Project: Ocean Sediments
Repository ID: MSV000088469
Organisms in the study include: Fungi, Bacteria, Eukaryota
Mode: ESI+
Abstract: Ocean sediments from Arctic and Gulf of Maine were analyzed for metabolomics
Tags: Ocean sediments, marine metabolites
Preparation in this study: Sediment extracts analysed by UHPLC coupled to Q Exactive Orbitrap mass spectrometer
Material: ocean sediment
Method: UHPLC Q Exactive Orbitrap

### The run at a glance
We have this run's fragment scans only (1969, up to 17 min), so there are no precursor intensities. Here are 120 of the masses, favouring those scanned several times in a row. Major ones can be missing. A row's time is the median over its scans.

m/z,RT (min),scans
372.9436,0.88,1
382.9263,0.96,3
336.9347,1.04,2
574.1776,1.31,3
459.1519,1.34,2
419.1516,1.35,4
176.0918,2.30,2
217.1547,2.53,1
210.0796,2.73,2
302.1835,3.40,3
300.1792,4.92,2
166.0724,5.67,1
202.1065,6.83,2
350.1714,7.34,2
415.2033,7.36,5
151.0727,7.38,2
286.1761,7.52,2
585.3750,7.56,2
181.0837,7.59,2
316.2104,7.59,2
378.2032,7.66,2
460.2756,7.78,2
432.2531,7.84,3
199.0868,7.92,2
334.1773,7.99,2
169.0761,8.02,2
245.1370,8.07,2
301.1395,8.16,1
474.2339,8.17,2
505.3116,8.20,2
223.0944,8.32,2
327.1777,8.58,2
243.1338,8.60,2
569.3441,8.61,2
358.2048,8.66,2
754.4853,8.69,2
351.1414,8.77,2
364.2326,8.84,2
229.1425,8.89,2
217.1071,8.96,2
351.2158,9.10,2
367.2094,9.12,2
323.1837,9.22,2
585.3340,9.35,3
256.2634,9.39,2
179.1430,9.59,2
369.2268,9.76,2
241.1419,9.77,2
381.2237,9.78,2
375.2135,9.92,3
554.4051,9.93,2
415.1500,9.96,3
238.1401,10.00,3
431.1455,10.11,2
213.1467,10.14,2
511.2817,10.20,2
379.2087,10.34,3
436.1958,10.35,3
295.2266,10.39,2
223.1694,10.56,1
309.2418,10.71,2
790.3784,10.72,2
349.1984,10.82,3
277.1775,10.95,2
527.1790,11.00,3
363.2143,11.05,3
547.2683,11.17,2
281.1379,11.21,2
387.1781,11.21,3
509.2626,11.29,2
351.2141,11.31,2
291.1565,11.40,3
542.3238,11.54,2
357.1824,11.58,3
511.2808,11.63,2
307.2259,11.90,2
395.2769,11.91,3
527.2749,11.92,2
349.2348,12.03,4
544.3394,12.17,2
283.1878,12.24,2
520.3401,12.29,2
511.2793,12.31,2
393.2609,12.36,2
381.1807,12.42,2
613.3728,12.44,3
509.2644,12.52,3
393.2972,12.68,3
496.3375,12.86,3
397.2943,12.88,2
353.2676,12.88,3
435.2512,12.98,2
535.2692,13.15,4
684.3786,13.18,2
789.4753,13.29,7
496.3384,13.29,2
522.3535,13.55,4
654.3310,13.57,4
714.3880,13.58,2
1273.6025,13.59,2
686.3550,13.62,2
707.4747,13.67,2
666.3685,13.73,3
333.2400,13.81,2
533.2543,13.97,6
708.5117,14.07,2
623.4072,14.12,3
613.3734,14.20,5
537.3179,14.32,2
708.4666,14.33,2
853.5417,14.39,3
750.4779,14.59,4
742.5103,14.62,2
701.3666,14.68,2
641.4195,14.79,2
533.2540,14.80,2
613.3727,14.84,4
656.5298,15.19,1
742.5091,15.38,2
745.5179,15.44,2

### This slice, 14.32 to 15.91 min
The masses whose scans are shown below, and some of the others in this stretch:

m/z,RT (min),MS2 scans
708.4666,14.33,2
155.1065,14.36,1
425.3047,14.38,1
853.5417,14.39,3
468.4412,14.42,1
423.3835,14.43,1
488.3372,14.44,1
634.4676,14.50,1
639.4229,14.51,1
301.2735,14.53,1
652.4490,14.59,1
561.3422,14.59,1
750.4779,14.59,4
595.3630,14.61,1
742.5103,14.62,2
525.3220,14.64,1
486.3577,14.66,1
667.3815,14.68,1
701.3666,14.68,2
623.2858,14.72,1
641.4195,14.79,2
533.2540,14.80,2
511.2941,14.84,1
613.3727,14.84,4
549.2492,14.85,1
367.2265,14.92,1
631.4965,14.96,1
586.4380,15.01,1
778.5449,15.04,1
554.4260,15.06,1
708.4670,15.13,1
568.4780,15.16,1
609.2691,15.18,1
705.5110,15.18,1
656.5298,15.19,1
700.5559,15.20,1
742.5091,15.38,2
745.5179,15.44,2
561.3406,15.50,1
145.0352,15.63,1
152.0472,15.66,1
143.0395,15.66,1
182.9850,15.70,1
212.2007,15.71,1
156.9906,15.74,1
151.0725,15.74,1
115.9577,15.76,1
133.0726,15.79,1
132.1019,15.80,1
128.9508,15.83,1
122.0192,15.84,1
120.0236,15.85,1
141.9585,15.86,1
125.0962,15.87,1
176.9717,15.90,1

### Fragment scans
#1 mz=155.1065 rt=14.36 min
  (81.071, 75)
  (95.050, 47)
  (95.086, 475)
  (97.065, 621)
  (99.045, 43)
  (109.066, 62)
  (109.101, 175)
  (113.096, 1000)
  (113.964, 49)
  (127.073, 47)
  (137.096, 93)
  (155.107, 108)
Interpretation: Ion formula C9H15O2+; adduct and structure open. (p = 1.00).
Fragment ions: m/z 81.071 C6H9+ (loss of C3H6O2) | m/z 95.050 C6H7O+ (loss of C3H8O) | m/z 95.086 C7H11+ (loss of C2H4O2) | m/z 97.065 C6H9O+ (loss of C3H6O) | m/z 99.045 C5H7O2+ (loss of C4H8) | m/z 109.066 C7H9O+ (loss of C2H6O) | m/z 109.101 C8H13+ (loss of CH2O2) | m/z 113.096 C7H13O+ (loss of C2H2O) | m/z 137.096 C9H13O+ (loss of H2O) | m/z 155.107 precursor

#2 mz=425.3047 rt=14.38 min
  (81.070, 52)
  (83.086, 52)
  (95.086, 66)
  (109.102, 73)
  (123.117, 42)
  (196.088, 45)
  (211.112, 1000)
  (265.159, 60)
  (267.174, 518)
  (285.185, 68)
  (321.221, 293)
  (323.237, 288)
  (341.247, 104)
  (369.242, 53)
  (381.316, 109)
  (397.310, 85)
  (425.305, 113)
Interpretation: Tentative composition C28H41O3+. (p = 0.83).
Fragment ions: m/z 81.070 C6H9+ | m/z 83.086 C6H11+ | m/z 95.086 C7H11+ | m/z 109.102 C8H13+ | m/z 123.117 C9H15+ | m/z 211.112 C15H15O+ | m/z 265.159 C19H21O+ | m/z 267.174 C19H23O+ | m/z 285.185 C19H25O2+ | m/z 321.221 C23H29O+ | m/z 323.237 C23H31O+ | m/z 341.247 C23H33O2+ (loss of C5H8O) | m/z 369.242 C24H33O3+ (loss of C4H8) | m/z 381.316 C27H41O+ (loss of CO2) | m/z 397.310 C27H41O2+ (loss of CO) | m/z 425.305 precursor

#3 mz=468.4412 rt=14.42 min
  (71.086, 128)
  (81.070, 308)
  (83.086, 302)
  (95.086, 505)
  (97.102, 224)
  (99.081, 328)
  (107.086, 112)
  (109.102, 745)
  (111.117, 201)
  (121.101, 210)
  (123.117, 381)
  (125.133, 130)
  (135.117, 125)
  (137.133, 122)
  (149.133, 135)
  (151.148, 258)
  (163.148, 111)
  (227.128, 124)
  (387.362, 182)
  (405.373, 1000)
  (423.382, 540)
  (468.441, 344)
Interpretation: Ion formula C29H58NO3+; adduct and structure open. (p = 0.99).
Fragment ions: m/z 71.086 C5H11+ | m/z 81.070 C6H9+ | m/z 83.086 C6H11+ | m/z 95.086 C7H11+ | m/z 97.102 C7H13+ | m/z 99.081 C6H11O+ | m/z 107.086 C8H11+ | m/z 109.102 C8H13+ | m/z 111.117 C8H15+ | m/z 121.101 C9H13+ | m/z 123.117 C9H15+ | m/z 125.133 C9H17+ | m/z 135.117 C10H15+ | m/z 137.133 C10H17+ | m/z 149.133 C11H17+ | m/z 151.148 C11H19+ | m/z 163.148 C12H19+ | m/z 387.362 C27H47O+ | m/z 405.373 C27H49O2+ | m/z 468.441 precursor

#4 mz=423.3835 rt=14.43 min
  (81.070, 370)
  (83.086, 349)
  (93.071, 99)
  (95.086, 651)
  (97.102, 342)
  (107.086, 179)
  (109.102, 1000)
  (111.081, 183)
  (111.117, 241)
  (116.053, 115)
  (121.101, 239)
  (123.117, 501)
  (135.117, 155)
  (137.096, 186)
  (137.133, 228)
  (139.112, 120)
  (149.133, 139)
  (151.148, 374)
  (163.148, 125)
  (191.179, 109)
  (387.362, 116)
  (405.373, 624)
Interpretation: Tentative composition C27H51O3+. (p = 0.81).
Fragment ions: m/z 81.070 C6H9+ | m/z 83.086 C6H11+ | m/z 93.071 C7H9+ | m/z 95.086 C7H11+ | m/z 97.102 C7H13+ | m/z 107.086 C8H11+ | m/z 109.102 C8H13+ | m/z 111.081 C7H11O+ | m/z 111.117 C8H15+ | m/z 121.101 C9H13+ | m/z 123.117 C9H15+ | m/z 135.117 C10H15+ | m/z 137.096 C9H13O+ | m/z 137.133 C10H17+ | m/z 139.112 C9H15O+ | m/z 149.133 C11H17+ | m/z 151.148 C11H19+ | m/z 163.148 C12H19+ | m/z 191.179 C14H23+ | m/z 387.362 C27H47O+ (loss of 2 H2O) | m/z 405.373 C27H49O2+ (loss of H2O)

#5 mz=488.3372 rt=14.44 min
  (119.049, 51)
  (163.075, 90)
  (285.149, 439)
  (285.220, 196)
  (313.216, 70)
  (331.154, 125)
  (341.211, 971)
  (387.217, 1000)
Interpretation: The ion is best explained as C29H46NO5+.
Fragment ions: m/z 119.049 C8H7O+ | m/z 163.075 C10H11O2+ | m/z 285.149 C18H21O3+ | m/z 313.216 C21H29O2+ | m/z 331.154 C19H23O5+ | m/z 341.211 C22H29O3+ | m/z 387.217 C23H31O5+

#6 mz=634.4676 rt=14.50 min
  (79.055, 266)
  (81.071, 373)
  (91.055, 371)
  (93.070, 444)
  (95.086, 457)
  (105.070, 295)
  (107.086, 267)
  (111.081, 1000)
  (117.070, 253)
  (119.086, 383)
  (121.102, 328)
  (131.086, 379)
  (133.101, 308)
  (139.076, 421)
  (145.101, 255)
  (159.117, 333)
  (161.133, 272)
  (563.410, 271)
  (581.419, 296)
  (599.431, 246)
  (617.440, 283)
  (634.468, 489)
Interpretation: C37H64NO7+; most likely C37H60O7 as [M+NH4]+. No structure assigned. (p = 0.78).
Fragment ions: m/z 79.055 C6H7+ | m/z 81.071 C6H9+ | m/z 91.055 C7H7+ | m/z 93.070 C7H9+ | m/z 95.086 C7H11+ | m/z 105.070 C8H9+ | m/z 107.086 C8H11+ | m/z 111.081 C7H11O+ | m/z 117.070 C9H9+ | m/z 119.086 C9H11+ | m/z 121.102 C9H13+ | m/z 131.086 C10H11+ | m/z 133.101 C10H13+ | m/z 139.076 C8H11O2+ | m/z 145.101 C11H13+ | m/z 159.117 C12H15+ | m/z 161.133 C12H17+ | m/z 563.410 C37H55O4+ | m/z 581.419 C37H57O5+ (loss of 2 H2O + NH3) | m/z 599.431 C37H59O6+ (loss of H2O + NH3) | m/z 634.468 precursor

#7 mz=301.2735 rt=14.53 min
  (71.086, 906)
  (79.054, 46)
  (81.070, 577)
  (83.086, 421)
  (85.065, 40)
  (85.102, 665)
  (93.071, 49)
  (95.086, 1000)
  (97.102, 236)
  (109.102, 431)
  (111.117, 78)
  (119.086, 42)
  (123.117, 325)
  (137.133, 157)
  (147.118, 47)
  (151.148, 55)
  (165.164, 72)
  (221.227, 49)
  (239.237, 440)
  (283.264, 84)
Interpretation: C18H37O3+; most likely C18H36O3 as [M+H]+. No structure assigned. (p = 0.98).
Fragment ions: m/z 71.086 C5H11+ | m/z 79.054 C6H7+ | m/z 81.070 C6H9+ | m/z 83.086 C6H11+ | m/z 85.065 C5H9O+ | m/z 85.102 C6H13+ | m/z 93.071 C7H9+ | m/z 95.086 C7H11+ | m/z 97.102 C7H13+ | m/z 109.102 C8H13+ | m/z 111.117 C8H15+ | m/z 119.086 C9H11+ | m/z 123.117 C9H15+ | m/z 137.133 C10H17+ | m/z 147.118 C11H15+ | m/z 151.148 C11H19+ | m/z 165.164 C12H21+ | m/z 221.227 C16H29+ | m/z 239.237 C16H31O+ (loss of C2H6O2) | m/z 283.264 C18H35O2+ (loss of H2O)
Candidates for C18H36O3 [M+H]+, with the chance of each: 2-Hydroxyethyl palmitate, CCCCCCCCCCCCCCCC(=O)OCCO 0.50 | 2-hydroxypropyl pentadecanoate, CCCCCCCCCCCCCCC(=O)OCC(C)O 0.04 | none of these 0.46

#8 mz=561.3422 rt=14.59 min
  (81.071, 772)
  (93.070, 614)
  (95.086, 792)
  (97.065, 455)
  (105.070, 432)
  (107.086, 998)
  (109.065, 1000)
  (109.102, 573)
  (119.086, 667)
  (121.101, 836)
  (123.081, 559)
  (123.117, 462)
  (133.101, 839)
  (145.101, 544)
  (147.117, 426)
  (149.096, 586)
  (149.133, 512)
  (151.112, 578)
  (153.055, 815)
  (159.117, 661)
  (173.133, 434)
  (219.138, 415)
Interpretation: Ion formula C32H49O8+; adduct and structure open. (p = 1.00).
Fragment ions: m/z 81.071 C6H9+ | m/z 93.070 C7H9+ | m/z 95.086 C7H11+ | m/z 97.065 C6H9O+ | m/z 105.070 C8H9+ | m/z 107.086 C8H11+ | m/z 109.065 C7H9O+ | m/z 109.102 C8H13+ | m/z 119.086 C9H11+ | m/z 121.101 C9H13+ | m/z 123.081 C8H11O+ | m/z 123.117 C9H15+ | m/z 133.101 C10H13+ | m/z 145.101 C11H13+ | m/z 147.117 C11H15+ | m/z 149.096 C10H13O+ | m/z 149.133 C11H17+ | m/z 151.112 C10H15O+ | m/z 153.055 C8H9O3+ | m/z 159.117 C12H15+ | m/z 173.133 C13H17+ | m/z 219.138 C14H19O2+

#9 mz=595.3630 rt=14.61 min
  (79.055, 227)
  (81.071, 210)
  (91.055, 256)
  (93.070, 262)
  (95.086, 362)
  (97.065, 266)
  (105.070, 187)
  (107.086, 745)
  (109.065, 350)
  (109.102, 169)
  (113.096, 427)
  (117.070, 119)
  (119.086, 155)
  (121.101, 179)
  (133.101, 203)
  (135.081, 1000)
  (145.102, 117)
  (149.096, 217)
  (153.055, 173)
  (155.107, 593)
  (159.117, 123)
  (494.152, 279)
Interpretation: The ion is best explained as C36H51O7+.
Fragment ions: m/z 79.055 C6H7+ | m/z 81.071 C6H9+ | m/z 91.055 C7H7+ | m/z 93.070 C7H9+ | m/z 95.086 C7H11+ | m/z 97.065 C6H9O+ | m/z 105.070 C8H9+ | m/z 107.086 C8H11+ | m/z 109.065 C7H9O+ | m/z 109.102 C8H13+ | m/z 113.096 C7H13O+ | m/z 117.070 C9H9+ | m/z 119.086 C9H11+ | m/z 121.101 C9H13+ | m/z 133.101 C10H13+ | m/z 135.081 C9H11O+ | m/z 145.102 C11H13+ | m/z 149.096 C10H13O+ | m/z 153.055 C8H9O3+ | m/z 155.107 C9H15O2+ | m/z 159.117 C12H15+

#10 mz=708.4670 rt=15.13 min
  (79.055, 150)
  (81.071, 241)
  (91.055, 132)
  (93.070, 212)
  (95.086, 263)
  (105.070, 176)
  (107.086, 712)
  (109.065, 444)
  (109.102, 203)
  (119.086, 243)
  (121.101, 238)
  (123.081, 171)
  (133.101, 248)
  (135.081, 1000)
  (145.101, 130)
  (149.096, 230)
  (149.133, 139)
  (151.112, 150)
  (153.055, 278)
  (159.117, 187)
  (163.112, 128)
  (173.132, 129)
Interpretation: Low-mass fragments fit 173.132 C13H17+, 163.112 C11H15O+, 159.117 C12H15+, 153.055 C8H9O3+, 151.112 C10H15O+, 149.133 C11H17+, 149.096 C10H13O+, 145.101 C11H13+, 135.081 C9H11O+, 133.101 C10H13+, 123.081 C8H11O+, 121.101 C9H13+, 119.086 C9H11+, 109.102 C8H13+, 109.065 C7H9O+, 107.086 C8H11+, 105.070 C8H9+, 95.086 C7H11+, 93.070 C7H9+, 91.055 C7H7+, 81.071 C6H9+, 79.055 C6H7+. Formula candidates: C39H66NO10+ 0.41. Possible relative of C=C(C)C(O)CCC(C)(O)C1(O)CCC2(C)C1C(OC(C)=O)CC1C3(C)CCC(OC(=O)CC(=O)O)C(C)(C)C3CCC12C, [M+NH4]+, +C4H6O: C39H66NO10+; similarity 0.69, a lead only.

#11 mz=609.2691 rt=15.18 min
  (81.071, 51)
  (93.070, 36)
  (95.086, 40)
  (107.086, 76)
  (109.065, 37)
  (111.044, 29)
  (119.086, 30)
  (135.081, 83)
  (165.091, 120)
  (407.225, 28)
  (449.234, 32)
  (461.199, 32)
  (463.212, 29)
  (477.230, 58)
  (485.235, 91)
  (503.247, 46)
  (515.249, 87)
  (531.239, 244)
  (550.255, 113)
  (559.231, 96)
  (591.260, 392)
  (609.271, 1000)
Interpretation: Tentative composition C34H41O10+. (p = 0.59). Likely class: Benzopyrans.
Fragment ions: m/z 81.071 C6H9+ | m/z 93.070 C7H9+ | m/z 95.086 C7H11+ | m/z 107.086 C8H11+ | m/z 109.065 C7H9O+ | m/z 111.044 C6H7O2+ | m/z 119.086 C9H11+ | m/z 135.081 C9H11O+ | m/z 165.091 C10H13O2+ | m/z 449.234 C28H33O5+ | m/z 463.212 C28H31O6+ | m/z 531.239 C32H35O7+ (loss of C2H6O3) | m/z 591.260 C34H39O9+ (loss of H2O) | m/z 609.271 precursor
Candidates for C34H40O10 [M+H]+, with the chance of each: Scortechinone R, C=C(C)C(O)Cc1c(O)c2c(c3c1OC(C)C3(C)C)OC13C(=CC4(OC)CC1C(C)(C)OC3(CC=C(C)C(=O)O)C4=O)C2=O 0.38 | none of these 0.62

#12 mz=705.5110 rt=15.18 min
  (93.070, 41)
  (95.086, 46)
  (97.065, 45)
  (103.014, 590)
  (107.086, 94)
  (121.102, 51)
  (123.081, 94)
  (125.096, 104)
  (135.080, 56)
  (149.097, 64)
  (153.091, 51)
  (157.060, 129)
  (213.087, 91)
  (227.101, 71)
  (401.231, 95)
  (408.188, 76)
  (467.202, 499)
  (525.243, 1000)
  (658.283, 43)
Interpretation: Ion formula C36H74NaO11+; adduct and structure open. This ion alone may not settle the call. Some main peaks are unassigned, so the spectrum may be mixed.

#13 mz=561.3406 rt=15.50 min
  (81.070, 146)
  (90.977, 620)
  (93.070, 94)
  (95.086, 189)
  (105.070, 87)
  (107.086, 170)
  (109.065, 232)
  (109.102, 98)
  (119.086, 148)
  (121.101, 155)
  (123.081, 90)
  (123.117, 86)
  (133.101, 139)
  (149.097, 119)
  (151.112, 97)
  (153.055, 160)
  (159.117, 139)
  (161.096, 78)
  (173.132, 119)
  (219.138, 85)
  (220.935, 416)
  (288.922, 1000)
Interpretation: Tentative composition C30H50NaO8+. The call may need more than this one scan. Some main peaks are unassigned, so the spectrum may be mixed.

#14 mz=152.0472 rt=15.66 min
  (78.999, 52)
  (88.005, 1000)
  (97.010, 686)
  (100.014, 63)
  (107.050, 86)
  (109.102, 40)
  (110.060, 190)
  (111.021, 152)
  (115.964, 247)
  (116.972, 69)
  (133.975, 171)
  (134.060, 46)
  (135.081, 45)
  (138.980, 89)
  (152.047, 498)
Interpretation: Low-mass fragments fit 107.050 C7H7O+.

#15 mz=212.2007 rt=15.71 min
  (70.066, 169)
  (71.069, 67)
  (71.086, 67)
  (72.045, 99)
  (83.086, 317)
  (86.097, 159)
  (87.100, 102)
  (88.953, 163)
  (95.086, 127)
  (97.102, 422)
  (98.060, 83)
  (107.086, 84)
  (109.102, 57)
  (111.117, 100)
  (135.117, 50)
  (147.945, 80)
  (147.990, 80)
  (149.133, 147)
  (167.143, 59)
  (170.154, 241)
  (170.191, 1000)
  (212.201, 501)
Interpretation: C13H26NO+; most likely C13H25NO as [M+H]+. No structure assigned. (p = 0.80).
Fragment ions: m/z 70.066 C4H8N+ | m/z 71.086 C5H11+ | m/z 72.045 C3H6NO+ | m/z 83.086 C6H11+ | m/z 86.097 C5H12N+ | m/z 95.086 C7H11+ | m/z 97.102 C7H13+ | m/z 98.060 C5H8NO+ | m/z 107.086 C8H11+ | m/z 109.102 C8H13+ | m/z 111.117 C8H15+ | m/z 135.117 C10H15+ | m/z 149.133 C11H17+ | m/z 167.143 C11H19O+ (loss of C2H7N) | m/z 170.154 C10H20NO+ (loss of C3H6) | m/z 170.191 C11H24N+ (loss of C2H2O) | m/z 212.201 precursor

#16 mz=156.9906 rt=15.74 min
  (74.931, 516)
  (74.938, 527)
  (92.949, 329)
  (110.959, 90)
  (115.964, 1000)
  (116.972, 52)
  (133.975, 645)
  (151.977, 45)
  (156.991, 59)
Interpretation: Reads as inorganic or metal-containing ion. (p = 0.80)

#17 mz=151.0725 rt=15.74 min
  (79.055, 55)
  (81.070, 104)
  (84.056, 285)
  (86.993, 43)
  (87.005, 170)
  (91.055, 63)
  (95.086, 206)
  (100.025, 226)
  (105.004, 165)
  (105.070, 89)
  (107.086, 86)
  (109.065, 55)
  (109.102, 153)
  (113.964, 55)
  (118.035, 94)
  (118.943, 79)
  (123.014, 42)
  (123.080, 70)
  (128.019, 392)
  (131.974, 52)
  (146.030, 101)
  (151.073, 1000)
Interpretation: Low-mass fragments fit 109.065 C7H9O+, 95.086 C7H11+, 84.056 C3H6N3+, 81.070 C6H9+.

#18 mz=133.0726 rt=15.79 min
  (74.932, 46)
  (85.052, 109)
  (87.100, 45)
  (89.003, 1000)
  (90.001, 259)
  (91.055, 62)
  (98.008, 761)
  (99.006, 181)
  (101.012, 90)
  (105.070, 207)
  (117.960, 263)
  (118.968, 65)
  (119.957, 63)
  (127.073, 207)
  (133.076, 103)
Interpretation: No confident match or formula.

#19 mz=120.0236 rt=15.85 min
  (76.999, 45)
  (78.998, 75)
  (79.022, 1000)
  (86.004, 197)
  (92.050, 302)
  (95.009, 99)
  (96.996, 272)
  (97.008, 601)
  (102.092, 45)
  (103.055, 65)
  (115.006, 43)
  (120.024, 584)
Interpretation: Unknown.

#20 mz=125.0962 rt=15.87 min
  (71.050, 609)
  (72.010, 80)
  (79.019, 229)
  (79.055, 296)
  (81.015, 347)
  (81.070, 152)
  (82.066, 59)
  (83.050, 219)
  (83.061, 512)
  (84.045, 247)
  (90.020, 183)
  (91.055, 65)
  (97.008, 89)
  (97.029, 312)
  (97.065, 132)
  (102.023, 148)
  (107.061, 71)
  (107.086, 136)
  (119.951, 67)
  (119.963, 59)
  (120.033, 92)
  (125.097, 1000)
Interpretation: Tentative composition C8H13O+. The call may need more than this one scan.

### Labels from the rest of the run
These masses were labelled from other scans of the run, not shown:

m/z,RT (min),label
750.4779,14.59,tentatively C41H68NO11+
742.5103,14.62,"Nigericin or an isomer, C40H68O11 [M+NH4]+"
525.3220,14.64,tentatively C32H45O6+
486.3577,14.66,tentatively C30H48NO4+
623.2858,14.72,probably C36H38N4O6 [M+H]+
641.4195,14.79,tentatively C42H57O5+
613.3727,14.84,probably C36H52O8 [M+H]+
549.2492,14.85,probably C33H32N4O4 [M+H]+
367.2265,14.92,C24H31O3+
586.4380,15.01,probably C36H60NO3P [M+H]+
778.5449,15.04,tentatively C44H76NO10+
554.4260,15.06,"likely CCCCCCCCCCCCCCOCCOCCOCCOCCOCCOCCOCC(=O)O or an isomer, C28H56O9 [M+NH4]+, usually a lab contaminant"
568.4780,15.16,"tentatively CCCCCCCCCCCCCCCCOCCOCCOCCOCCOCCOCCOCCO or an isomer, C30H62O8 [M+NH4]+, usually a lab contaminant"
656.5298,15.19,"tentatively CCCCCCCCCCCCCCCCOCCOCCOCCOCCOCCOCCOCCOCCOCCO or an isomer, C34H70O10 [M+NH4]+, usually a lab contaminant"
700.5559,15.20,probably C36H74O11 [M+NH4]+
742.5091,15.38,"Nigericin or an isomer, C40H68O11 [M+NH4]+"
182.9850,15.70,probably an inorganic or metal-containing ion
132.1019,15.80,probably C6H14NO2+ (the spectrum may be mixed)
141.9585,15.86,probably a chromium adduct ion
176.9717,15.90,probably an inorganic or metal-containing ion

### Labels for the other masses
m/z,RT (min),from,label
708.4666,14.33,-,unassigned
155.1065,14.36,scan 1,C9H15O2+
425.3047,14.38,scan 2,tentatively C28H41O3+
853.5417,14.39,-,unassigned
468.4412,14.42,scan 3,C29H58NO3+
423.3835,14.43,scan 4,tentatively C27H51O3+
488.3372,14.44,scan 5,C29H46NO5+
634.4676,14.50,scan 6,probably C37H60O7 [M+NH4]+
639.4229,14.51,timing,probably [M+Na]+ of the molecule that gives 634.4676 (C37H60O7)
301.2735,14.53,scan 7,probably C18H36O3 [M+H]+
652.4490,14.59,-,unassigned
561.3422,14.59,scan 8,C32H49O8+
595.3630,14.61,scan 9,C36H51O7+
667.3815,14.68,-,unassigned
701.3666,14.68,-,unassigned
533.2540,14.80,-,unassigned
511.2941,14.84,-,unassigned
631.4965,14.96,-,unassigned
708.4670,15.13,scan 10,unassigned
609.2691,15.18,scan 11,tentatively C34H41O10+
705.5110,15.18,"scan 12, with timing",probably [M+Na]+ of the molecule that gives 700.5559 (C36H74O11)
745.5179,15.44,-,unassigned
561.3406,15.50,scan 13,tentatively C30H50NaO8+ (the spectrum may be mixed)
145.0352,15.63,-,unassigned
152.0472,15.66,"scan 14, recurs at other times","unassigned (perhaps background, or a peak's tail)"
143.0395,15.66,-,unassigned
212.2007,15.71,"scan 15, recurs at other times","probably C13H25NO [M+H]+ (perhaps background, or a peak's tail)"
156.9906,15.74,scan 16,probably an inorganic or metal-containing ion
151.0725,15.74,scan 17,unassigned
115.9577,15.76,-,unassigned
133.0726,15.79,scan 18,unassigned
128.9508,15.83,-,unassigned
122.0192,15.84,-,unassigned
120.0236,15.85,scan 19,unassigned
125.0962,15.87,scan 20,tentatively C8H13O+

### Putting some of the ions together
- At 14.50 min, 2 masses probably come from one molecule, C37H60O7: 634.4676 [M+NH4]+ and 639.4229 [M+Na]+.
- At 15.20 min, 2 masses probably come from one molecule, C36H74O11: 700.5559 [M+NH4]+ and 705.5110 [M+Na]+.